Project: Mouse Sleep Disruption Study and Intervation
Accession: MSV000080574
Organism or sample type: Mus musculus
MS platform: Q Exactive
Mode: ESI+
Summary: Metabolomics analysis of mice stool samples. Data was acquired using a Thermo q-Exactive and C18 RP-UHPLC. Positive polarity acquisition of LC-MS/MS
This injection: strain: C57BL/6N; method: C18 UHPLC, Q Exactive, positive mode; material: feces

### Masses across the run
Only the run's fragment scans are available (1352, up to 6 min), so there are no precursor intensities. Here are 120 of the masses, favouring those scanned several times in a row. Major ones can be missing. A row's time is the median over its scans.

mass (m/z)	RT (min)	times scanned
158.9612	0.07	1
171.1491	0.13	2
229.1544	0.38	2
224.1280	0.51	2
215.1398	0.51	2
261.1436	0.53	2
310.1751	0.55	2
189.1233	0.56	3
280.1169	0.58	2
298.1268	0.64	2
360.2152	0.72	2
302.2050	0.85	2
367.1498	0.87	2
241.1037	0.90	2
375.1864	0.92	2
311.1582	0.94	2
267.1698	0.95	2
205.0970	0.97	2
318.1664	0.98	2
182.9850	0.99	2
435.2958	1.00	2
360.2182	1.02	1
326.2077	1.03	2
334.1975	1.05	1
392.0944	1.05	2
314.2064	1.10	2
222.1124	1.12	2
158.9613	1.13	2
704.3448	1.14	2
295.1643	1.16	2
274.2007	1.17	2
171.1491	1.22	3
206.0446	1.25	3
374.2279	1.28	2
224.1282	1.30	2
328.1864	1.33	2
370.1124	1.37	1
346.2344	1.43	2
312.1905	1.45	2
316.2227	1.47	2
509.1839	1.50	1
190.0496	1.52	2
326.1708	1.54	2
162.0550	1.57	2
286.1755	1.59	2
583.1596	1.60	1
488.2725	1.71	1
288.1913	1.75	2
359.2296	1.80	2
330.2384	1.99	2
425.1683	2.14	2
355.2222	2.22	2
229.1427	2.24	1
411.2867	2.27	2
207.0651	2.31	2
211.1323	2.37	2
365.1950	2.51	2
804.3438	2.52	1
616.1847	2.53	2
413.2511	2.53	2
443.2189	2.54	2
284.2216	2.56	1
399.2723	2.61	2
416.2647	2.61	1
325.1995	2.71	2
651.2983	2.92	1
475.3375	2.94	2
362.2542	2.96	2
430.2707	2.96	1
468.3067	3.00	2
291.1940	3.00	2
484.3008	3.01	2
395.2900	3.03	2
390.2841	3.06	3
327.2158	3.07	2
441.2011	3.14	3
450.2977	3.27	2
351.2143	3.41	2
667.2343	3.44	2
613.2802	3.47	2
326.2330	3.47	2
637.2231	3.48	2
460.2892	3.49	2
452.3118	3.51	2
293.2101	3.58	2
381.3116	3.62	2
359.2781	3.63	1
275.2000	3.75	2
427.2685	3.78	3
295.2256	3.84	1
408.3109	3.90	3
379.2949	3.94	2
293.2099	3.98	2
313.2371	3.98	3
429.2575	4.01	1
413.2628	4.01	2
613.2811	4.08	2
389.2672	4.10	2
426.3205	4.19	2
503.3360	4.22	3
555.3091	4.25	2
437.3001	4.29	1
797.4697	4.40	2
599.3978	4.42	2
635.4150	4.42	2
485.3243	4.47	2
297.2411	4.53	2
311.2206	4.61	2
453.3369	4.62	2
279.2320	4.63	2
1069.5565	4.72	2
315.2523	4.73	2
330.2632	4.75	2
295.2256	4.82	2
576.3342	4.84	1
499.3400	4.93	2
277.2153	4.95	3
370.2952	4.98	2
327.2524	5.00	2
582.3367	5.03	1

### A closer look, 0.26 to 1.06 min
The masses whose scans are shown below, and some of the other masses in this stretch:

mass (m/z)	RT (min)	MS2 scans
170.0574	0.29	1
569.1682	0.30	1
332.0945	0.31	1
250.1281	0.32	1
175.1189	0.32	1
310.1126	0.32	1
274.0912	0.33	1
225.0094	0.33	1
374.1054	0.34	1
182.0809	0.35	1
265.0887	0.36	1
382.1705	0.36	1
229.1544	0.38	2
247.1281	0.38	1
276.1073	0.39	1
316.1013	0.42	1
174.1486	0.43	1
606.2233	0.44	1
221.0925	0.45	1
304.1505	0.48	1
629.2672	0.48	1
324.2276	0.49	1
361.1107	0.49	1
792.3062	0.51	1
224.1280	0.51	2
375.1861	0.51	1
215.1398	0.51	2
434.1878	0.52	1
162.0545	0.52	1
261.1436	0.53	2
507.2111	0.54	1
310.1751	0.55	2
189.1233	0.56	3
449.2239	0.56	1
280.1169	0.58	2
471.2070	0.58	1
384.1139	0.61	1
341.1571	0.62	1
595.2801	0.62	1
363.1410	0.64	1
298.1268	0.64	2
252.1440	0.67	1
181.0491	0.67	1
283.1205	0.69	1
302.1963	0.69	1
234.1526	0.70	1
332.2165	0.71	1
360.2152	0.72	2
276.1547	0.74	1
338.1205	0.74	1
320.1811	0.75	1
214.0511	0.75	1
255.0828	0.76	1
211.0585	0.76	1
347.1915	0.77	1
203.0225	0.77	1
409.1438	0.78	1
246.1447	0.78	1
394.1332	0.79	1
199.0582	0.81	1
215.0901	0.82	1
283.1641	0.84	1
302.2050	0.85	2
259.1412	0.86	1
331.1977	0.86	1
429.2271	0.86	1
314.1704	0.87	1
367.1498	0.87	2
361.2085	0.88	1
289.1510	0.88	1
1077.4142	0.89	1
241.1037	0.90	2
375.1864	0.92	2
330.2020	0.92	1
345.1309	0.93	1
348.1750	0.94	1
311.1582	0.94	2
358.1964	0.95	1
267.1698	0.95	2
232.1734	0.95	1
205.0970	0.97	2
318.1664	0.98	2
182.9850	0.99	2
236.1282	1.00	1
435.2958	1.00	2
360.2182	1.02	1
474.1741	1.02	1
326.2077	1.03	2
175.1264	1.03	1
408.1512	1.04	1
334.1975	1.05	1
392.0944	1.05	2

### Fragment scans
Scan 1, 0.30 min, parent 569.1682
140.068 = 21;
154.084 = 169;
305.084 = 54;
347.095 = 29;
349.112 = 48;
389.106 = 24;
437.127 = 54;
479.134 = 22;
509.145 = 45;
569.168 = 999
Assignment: C20H34NaO17+; most likely C20H34O17 as [M+Na]+. No structure assigned.
Peak assignments:
- 305.084: C10H18NaO9+
- 389.106: C14H22NaO11+
- 437.127: C15H26NaO13+
- 479.134: C17H28NaO14+
- 509.145: C18H30NaO15+
- 569.168: C20H34NaO17+ (precursor)
Possible structures for C20H34O17 [M+Na]+ (probability):
- 0.15 arabinotetraose, OCC1OC(OCC2OC(OCC3OC(OCC4OC(O)C(O)C4O)C(O)C3O)C(O)C2O)C(O)C1O
- 0.04 beta-Araf-(1->2)-Araf-(1->5)-Araf-(1->5)-Araf, OCC1OC(OC2C(OCC3OC(OCC4OC(O)C(O)C4O)C(O)C3O)OC(CO)C2O)C(O)C1O
- 0.81 not listed

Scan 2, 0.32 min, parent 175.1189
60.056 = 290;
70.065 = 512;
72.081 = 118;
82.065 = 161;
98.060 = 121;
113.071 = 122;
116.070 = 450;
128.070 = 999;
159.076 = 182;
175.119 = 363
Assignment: The ion is C6H15N4O2+. Likely class: Carboxylic acids and derivatives.
Peak assignments:
- 70.065: C4H8N+
- 72.081: C4H10N+
- 82.065: C5H8N+
- 98.060: C5H8NO+
- 113.071: C5H9N2O+
- 116.070: C5H10NO2+
- 175.119: C6H15N4O2+ (precursor)

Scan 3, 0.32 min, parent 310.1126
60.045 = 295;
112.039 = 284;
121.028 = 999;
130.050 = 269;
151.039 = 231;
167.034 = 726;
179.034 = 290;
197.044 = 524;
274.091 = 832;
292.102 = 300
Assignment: Level 2: N-acetylneuraminate | C11H19NO9 | [M+H]+ | OC(CO)C(O)C1OC(O)(C(=O)O)CC(O)C1N=C(C)O Ambiguous: Aceneuramic acid (CC(=O)NC(C(O)CC(=O)C(=O)O)C(O)C(O)C(O)CO) fits too. Belongs to Organic oxygen compounds > Organooxygen compounds.
Peak assignments:
- 60.045: C2H6NO+
- 112.039: C5H6NO2+
- 121.028: C7H5O2+
- 130.050: C5H8NO3+
- 151.039: C8H7O3+
- 167.034: C8H7O4+
- 179.034: C9H7O4+
- 197.044: C9H9O5+
- 274.091: C11H16NO7+
- 292.102: C11H18NO8+

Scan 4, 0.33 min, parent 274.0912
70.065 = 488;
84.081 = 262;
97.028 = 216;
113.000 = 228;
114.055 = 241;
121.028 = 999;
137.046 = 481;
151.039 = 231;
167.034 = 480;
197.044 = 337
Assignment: Elutes with scan 3, and the two masses fit one molecule, C11H19NO9, as [M+H]+ there and [M+H-2H2O]+ here. The ion is then C11H16NO7+.
Peak assignments:
- 70.065: C4H8N+
- 84.081: C5H10N+
- 97.028: C5H5O2+
- 114.055: C5H8NO2+
- 121.028: C7H5O2+
- 151.039: C8H7O3+
- 167.034: C8H7O4+
- 197.044: C9H9O5+
Possible structures for C11H17NO8 [M+H-H2O]+ (probability):
- 0.34 5-N-Acetyl-2-deoxy-2,3-didehydro-neuraminic acid, CC(=O)NC1C(O)C=C(C(=O)O)OC1C(O)C(O)CO
- 0.66 not listed

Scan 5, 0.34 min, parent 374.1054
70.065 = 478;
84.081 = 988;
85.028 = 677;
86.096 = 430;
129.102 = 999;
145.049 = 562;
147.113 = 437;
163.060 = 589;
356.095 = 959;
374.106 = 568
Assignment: C13H21NNaO10+; most likely C13H21NO10 as [M+Na]+. No structure assigned. Another ion of the same compound would help confirm this.
Peak assignments:
- 70.065: C4H8N+
- 84.081: C5H10N+
- 85.028: C4H5O2+
- 86.096: C5H12N+
- 145.049: C6H9O4+
- 163.060: C6H11O5+
- 356.095: C13H19NNaO9+
- 374.106: C13H21NNaO10+ (precursor)

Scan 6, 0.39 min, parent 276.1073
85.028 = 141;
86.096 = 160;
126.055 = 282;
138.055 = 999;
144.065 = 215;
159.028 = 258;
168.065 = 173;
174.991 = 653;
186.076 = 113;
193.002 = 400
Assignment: [M+H-H2O]+ of C11H19NO8; best candidate, uncertain: N-Acetylmuramic Acid, CC(=O)NC1C(O)OC(CO)C(O)C1OC(C)C(=O)O. Likely class: Organooxygen compounds.
Peak assignments:
- 85.028: C4H5O2+
- 86.096: C5H12N+
- 126.055: C6H8NO2+
- 138.055: C7H8NO2+
- 144.065: C6H10NO3+
- 168.065: C8H10NO3+
- 186.076: C8H12NO4+
Possible structures (probability):
- 0.67 N-Acetylmuramic Acid, CC(=O)NC1C(O)OC(CO)C(O)C1OC(C)C(=O)O as [M+H-H2O]+
- 0.17 CC(O)=NC1C2OCC(O2)C(O)C1OC(C)C(=O)O as [M+H]+
- 0.16 not listed

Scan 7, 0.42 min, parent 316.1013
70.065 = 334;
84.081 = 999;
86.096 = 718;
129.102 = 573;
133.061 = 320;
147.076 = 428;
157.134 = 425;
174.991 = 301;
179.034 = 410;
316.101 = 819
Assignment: Best ion formula, uncertain: C11H19NNaO8+. Another ion of the same compound would help confirm this.
Peak assignments:
- 70.065: C4H8N+
- 84.081: C5H10N+
- 86.096: C5H12N+
- 179.034: C9H7O4+
- 316.101: C11H19NNaO8+ (precursor)

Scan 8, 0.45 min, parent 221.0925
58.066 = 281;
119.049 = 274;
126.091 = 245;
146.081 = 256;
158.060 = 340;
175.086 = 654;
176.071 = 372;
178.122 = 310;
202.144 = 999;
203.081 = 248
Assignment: The ion is C11H13N2O3+. A better scan would help confirm this.

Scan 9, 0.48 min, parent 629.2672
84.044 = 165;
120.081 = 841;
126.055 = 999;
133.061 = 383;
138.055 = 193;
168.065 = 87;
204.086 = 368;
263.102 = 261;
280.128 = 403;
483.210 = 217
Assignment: Precursor loses C6H10O4 to 483.210. Fragments with one fitting formula: 138.055 C7H8NO2+, 120.081 C8H10N+, 84.044 C4H6NO+. No confident formula. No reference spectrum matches.

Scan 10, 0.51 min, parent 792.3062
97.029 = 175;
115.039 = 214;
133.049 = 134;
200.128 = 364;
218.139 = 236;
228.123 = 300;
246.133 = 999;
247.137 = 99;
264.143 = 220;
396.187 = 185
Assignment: Best ion formula, uncertain: C31H54NO22+.
Peak assignments:
- 97.029: C5H5O2+
- 115.039: C5H7O3+
- 133.049: C5H9O4+
- 200.128: C10H18NO3+
- 218.139: C10H20NO4+
- 228.123: C11H18NO4+
- 246.133: C11H20NO5+
- 264.143: C11H22NO6+
- 396.187: C16H30NO10+

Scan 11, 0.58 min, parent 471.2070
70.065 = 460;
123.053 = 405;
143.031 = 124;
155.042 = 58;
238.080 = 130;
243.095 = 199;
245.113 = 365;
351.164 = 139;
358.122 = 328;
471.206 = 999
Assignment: Best ion formula, uncertain: C18H32N4NaO9+.
Peak assignments:
- 70.065: C4H8N+
- 123.053: C4H8N2NaO+
- 143.031: C4H8NaO4+
- 155.042: C4H8N2NaO3+
- 238.080: C8H13N3NaO4+
- 243.095: C8H16N2NaO5+
- 358.122: C12H21N3NaO8+
- 471.206: C18H32N4NaO9+ (precursor)

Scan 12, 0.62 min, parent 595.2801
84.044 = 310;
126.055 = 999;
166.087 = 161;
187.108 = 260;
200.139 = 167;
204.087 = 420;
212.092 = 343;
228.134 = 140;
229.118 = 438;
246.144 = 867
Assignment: C24H43N4O13+; most likely C24H42N4O13 as [M+H]+. No structure assigned.
Peak assignments:
- 84.044: C4H6NO+
- 126.055: C6H8NO2+
- 166.087: C9H12NO2+
- 187.108: C8H15N2O3+
- 200.139: C9H18N3O2+
- 204.087: C8H14NO5+
- 212.092: C10H14NO4+
- 228.134: C10H18N3O3+
- 229.118: C10H17N2O4+
- 246.144: C10H20N3O4+

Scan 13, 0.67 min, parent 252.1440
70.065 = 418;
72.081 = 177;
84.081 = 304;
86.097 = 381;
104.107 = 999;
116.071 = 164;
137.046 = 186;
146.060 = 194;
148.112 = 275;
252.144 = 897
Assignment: Precursor loses C6H12O6 to 72.081. Fragments with one fitting formula: 116.071 C5H10NO2+, 104.107 C5H14NO+, 86.097 C5H12N+, 84.081 C5H10N+, 72.081 C4H10N+, 70.065 C4H8N+. Tentative formulas, best first: C10H22NO6+ 0.26. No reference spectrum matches.

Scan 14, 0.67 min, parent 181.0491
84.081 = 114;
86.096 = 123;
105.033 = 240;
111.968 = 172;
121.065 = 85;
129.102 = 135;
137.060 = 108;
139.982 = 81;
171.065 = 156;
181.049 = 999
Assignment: Precursor loses CO2 to 137.060. No confident formula. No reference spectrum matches.

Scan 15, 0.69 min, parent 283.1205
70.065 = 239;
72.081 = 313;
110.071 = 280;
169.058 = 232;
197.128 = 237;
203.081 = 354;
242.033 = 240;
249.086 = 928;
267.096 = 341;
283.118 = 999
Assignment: Fragments with one fitting formula: 72.081 C4H10N+, 70.065 C4H8N+. No confident formula. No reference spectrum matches.

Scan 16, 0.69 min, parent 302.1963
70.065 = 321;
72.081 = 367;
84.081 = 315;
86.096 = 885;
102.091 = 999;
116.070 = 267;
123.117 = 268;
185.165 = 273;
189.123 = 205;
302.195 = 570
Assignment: [M+H]+ of C15H27NO5; best candidate, uncertain: CC1(C)CC(OC(=O)CCC(=O)O)CC(C)(C)N1CCO. A better scan would help confirm this.
Peak assignments:
- 70.065: C4H8N+
- 72.081: C4H10N+
- 84.081: C5H10N+
- 86.096: C5H12N+
- 102.091: C5H12NO+
- 116.070: C5H10NO2+
- 123.117: C9H15+
- 302.195: C15H28NO5+ (precursor)
Possible structures for C15H27NO5 [M+H]+ (probability):
- 0.52 CC1(C)CC(OC(=O)CCC(=O)O)CC(C)(C)N1CCO
- 0.04 CC1(C)CC(O)CC(C)(C)N1CCOC(=O)CCC(=O)O
- 0.03 CCON1C(C)(C)CC(OC(=O)CCC(=O)O)CC1(C)C
- 0.03 CC(O)N1C(C)(C)CC(OC(=O)CCC(=O)O)CC1(C)C
- 0.38 not listed

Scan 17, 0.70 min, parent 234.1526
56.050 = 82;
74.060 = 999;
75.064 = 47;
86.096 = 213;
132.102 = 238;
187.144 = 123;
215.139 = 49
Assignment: [M+H]+ of C10H20N2O4; a weak lead is Ile-Thr, CCC(C)C(N)C(=O)NC(C(=O)O)C(C)O or something close to it. What was isolated is the M+1 isotope of that ion.

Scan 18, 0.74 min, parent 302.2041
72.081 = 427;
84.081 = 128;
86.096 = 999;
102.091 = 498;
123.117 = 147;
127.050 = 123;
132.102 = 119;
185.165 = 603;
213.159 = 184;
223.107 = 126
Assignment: Fragments with one fitting formula: 86.096 C5H12N+, 84.081 C5H10N+, 72.081 C4H10N+. No confident formula. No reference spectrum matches.

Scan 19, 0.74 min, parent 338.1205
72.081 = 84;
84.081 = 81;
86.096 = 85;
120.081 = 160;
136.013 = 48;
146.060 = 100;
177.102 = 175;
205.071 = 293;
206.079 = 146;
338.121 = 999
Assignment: Precursor loses C5H8O4 to 206.079. Fragments with one fitting formula: 120.081 C8H10N+, 86.096 C5H12N+, 84.081 C5H10N+, 72.081 C4H10N+. No confident formula. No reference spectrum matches.

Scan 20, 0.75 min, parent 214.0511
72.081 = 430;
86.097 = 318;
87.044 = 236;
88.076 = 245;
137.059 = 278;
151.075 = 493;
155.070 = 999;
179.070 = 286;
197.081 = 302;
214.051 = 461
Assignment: No confident formula. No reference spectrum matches.

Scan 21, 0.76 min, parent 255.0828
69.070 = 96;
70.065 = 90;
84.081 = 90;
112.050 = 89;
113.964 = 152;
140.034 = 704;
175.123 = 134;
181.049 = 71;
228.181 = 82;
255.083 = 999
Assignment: Fragments with one fitting formula: 112.050 C4H6N3O+, 69.070 C5H9+. No confident formula. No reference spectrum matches.

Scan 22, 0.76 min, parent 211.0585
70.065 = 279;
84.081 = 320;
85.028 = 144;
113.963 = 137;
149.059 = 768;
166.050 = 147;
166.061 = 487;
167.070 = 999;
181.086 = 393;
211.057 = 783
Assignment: Fragments with one fitting formula: 85.028 C4H5O2+. No confident formula. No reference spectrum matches.

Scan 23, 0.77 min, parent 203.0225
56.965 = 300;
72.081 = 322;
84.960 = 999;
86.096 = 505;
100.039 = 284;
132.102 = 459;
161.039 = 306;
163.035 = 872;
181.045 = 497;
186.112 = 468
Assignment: Precursor loses C6H10O4 to 56.965. Fragments with one fitting formula: 100.039 C4H6NO2+. No confident formula. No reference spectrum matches.

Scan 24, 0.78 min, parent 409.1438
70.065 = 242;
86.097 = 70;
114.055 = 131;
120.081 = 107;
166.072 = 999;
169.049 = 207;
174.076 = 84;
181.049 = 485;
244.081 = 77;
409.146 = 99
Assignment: Fragments with one fitting formula: 120.081 C8H10N+, 114.055 C5H8NO2+, 86.097 C5H12N+, 70.065 C4H8N+. No confident formula. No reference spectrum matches.

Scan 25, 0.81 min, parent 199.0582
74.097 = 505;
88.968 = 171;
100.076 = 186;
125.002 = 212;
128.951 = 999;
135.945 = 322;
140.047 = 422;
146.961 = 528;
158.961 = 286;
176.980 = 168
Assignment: No confident formula. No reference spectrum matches.

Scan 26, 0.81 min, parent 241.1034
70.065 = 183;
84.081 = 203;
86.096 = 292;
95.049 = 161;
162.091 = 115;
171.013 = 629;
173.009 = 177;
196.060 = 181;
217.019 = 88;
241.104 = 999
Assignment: No confident formula. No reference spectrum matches.

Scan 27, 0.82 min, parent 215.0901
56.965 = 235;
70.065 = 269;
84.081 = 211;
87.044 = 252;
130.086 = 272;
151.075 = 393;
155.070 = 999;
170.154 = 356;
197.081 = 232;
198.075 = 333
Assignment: Precursor loses H2O to 197.081, C2H4O2 to 155.070, CH2O2 + H2O to 151.075. Fragments with one fitting formula: 87.044 C4H7O2+, 84.081 C5H10N+, 70.065 C4H8N+. No confident formula. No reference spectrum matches.

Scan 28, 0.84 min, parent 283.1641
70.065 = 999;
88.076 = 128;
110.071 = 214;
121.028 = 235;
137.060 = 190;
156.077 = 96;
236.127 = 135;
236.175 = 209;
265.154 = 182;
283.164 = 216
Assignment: Best ion formula, uncertain: C14H23N2O4+.
Peak assignments:
- 70.065: C4H8N+
- 88.076: C4H10NO+
- 121.028: C7H5O2+
- 137.060: C8H9O2+
- 236.127: C13H18NO3+
- 265.154: C14H21N2O3+
- 283.164: C14H23N2O4+ (precursor)

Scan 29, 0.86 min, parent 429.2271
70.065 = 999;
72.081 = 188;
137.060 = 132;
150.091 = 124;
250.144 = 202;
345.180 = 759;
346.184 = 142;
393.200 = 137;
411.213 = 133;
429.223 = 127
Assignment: Fragments with one fitting formula: 72.081 C4H10N+, 70.065 C4H8N+. No confident formula. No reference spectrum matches.

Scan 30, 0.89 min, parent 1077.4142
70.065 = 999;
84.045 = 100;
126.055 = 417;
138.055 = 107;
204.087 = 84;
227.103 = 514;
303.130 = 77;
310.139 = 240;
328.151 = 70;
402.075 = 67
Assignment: Best ion formula, uncertain: C42H69N4O28+. Another ion of the same compound would help confirm this.
Peak assignments:
- 70.065: C4H8N+
- 84.045: C4H6NO+
- 126.055: C6H8NO2+
- 138.055: C7H8NO2+
- 204.087: C8H14NO5+
- 227.103: C10H15N2O4+
- 310.139: C14H20N3O5+
- 328.151: C14H22N3O6+

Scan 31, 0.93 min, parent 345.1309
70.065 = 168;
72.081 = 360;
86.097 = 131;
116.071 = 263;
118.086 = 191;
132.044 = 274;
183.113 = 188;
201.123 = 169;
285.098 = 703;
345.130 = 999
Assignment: Fragments with one fitting formula: 118.086 C5H12NO2+, 116.071 C5H10NO2+, 86.097 C5H12N+, 72.081 C4H10N+, 70.065 C4H8N+. No confident formula. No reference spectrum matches.

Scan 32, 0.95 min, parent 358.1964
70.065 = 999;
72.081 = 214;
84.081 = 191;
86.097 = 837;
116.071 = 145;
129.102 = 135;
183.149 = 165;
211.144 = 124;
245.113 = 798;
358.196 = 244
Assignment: [M+H]+ of C16H27N3O6; a weak lead is Ile-Pro-Glu, CCC(C)C(N)C(=O)N1CCCC1C(=O)NC(CCC(=O)O)C(=O)O or something close to it.
Peak assignments:
- 70.065: C4H8N+
- 72.081: C4H10N+
- 84.081: C5H10N+
- 86.097: C5H12N+
- 116.071: C5H10NO2+
- 129.102: C6H13N2O+
- 183.149: C10H19N2O+
- 211.144: C11H19N2O2+
- 245.113: C10H17N2O5+
- 358.196: C16H28N3O6+ (precursor)
Possible structures for C16H27N3O6 [M+H]+ (probability):
- 0.13 Ile-Pro-Glu, CCC(C)C(N)C(=O)N1CCCC1C(=O)NC(CCC(=O)O)C(=O)O
- 0.10 Leu-Pro-Glu, CC(C)CC(N)C(=O)N1CCCC1C(=O)NC(CCC(=O)O)C(=O)O
- 0.77 not listed

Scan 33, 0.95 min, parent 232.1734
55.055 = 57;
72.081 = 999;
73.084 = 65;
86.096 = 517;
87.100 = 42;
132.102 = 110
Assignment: [M+H]+ of C11H22N2O3; a weak lead is ValylIsoleucine, CCC(C)C(NC(=O)C(N)C(C)C)C(=O)O or something close to it. Likely class: Carboxylic acids and derivatives. What was isolated is the M+1 isotope of that ion.

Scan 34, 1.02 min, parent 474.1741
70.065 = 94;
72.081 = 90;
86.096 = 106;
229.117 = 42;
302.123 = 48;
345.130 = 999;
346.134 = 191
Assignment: [M+H]+ of C20H23N7O7; best candidate, uncertain: Folinic acid, Nc1nc(=O)c2c([nH]1)NCC(CNc1ccc(C(=O)NC(CCC(=O)O)C(=O)O)cc1)N2C=O.
Peak assignments:
- 70.065: C4H8N+
- 72.081: C4H10N+
- 86.096: C5H12N+
- 345.130: C15H17N6O4+
Possible structures for C20H23N7O7 [M+H]+ (probability):
- 0.59 Folinic acid, Nc1nc(=O)c2c([nH]1)NCC(CNc1ccc(C(=O)NC(CCC(=O)O)C(=O)O)cc1)N2C=O
- 0.09 CN1C(=O)c2nc(N)nc(=O)n2CC1CNc1ccc(C(=O)NC(CCC(=O)O)C(=O)O)cc1
- 0.08 Nc1nc(O)c2c(n1)NC(CNc1ccc(C(=O)NC(CCC(=O)O)C(=O)O)cc1)CN2C=O
- 0.07 10-Formyltetrahydrofolate, Nc1nc2c(c(=O)[nH]1)NC(CN(C=O)c1ccc(C(=O)NC(CCC(=O)O)C(=O)O)cc1)CN2
- 0.17 not listed

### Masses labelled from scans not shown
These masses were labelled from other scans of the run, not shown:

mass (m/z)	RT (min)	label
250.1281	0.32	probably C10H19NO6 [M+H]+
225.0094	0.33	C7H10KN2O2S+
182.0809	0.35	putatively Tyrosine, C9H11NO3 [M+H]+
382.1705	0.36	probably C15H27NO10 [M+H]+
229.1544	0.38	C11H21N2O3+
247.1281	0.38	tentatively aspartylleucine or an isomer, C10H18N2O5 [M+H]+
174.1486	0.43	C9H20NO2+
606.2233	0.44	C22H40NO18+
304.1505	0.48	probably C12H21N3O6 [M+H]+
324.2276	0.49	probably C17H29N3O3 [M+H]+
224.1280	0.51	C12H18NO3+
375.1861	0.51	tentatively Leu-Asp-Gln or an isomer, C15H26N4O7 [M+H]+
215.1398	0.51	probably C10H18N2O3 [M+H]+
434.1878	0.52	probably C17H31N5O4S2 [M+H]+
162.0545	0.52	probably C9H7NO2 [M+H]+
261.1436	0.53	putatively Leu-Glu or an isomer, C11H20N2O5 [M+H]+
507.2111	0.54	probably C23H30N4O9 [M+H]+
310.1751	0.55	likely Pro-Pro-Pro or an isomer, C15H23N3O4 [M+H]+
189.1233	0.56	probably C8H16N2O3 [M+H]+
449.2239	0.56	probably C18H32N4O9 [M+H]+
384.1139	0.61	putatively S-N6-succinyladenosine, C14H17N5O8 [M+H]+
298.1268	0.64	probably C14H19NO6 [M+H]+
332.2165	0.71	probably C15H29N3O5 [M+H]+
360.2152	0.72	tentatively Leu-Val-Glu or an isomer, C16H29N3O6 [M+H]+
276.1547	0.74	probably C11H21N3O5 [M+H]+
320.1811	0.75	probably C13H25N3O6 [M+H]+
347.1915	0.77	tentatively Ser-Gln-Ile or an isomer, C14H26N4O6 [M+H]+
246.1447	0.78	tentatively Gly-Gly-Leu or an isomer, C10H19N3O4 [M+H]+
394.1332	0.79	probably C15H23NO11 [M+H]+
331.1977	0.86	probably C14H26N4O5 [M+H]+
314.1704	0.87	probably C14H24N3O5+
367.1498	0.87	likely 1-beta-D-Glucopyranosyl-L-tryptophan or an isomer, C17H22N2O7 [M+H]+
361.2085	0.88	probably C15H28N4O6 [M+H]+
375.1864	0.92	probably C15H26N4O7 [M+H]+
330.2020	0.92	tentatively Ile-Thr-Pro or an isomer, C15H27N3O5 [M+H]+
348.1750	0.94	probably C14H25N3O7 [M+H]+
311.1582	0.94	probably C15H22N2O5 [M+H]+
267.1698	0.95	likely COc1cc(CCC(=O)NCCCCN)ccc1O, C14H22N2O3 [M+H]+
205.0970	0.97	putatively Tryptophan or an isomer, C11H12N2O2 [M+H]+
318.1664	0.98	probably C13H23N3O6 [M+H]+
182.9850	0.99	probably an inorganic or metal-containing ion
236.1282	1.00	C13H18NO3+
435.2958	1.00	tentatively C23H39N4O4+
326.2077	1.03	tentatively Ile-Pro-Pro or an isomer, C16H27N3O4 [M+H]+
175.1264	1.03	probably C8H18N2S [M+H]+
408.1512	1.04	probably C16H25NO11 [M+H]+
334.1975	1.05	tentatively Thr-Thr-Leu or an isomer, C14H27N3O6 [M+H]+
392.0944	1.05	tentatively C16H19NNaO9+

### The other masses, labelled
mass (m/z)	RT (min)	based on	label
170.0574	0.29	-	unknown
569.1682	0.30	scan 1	probably C20H34O17 [M+Na]+
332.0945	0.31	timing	probably [M+Na]+ of the molecule that gives 310.1126 (putatively N-acetylneuraminate or an isomer)
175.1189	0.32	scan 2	C6H15N4O2+
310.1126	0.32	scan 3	putatively N-acetylneuraminate or an isomer, C11H19NO9 [M+H]+
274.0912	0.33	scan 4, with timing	probably [M+H-2H2O]+ of the molecule that gives 310.1126 (putatively N-acetylneuraminate or an isomer)
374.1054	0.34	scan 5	probably C13H21NO10 [M+Na]+
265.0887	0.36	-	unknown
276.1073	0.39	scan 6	tentatively N-Acetylmuramic Acid, C11H19NO8 [M+H-H2O]+
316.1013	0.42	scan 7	tentatively C11H19NNaO8+
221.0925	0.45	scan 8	probably C11H13N2O3+
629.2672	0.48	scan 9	unknown
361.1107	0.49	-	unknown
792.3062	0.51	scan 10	tentatively C31H54NO22+
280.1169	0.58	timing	probably [M+H-H2O]+ of the molecule that gives 298.1268 (C14H19NO6)
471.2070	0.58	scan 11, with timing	probably [M+Na]+ of the molecule that gives 449.2239 (C18H32N4O9)
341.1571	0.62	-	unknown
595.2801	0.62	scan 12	probably C24H42N4O13 [M+H]+
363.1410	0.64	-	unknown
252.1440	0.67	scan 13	unknown
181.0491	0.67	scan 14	unknown
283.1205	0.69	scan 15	unknown
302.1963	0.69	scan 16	tentatively CC1(C)CC(OC(=O)CCC(=O)O)CC(C)(C)N1CCO, C15H27NO5 [M+H]+, usually a lab contaminant
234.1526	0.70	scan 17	perhaps an isotope peak of C10H21N2O4+
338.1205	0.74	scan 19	unknown
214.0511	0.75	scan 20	unknown
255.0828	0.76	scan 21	unknown
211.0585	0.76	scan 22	unknown
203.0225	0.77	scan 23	unknown
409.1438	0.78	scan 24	unknown
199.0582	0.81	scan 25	unknown
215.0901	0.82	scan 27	unknown
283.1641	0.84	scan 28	tentatively C14H23N2O4+
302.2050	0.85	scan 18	unknown
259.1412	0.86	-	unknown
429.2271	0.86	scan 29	unknown
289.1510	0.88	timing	probably [M+Na]+ of the molecule that gives 267.1698 (likely COc1cc(CCC(=O)NCCCCN)ccc1O)
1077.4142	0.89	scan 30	tentatively C42H69N4O28+
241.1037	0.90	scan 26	unknown
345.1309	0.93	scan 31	unknown
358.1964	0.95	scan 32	tentatively Ile-Pro-Glu or an isomer, C16H27N3O6 [M+H]+
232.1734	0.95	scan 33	perhaps an isotope peak of C11H23N2O3+
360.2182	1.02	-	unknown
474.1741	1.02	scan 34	tentatively Folinic acid, C20H23N7O7 [M+H]+

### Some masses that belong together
- At 0.32 min, 3 masses probably come from one molecule, putatively N-acetylneuraminate or an isomer (C11H19NO9): 310.1126 [M+H]+, 332.0945 [M+Na]+ and 274.0912 [M+H-2H2O]+.
- At 0.56 min, 2 masses probably come from one molecule, C18H32N4O9: 449.2239 [M+H]+ and 471.2070 [M+Na]+.
- At 0.64 min, 2 masses probably come from one molecule, C14H19NO6: 298.1268 [M+H]+ and 280.1169 [M+H-H2O]+.
- At 0.95 min, 2 masses probably come from one molecule, likely COc1cc(CCC(=O)NCCCCN)ccc1O (C14H22N2O3): 267.1698 [M+H]+ and 289.1510 [M+Na]+.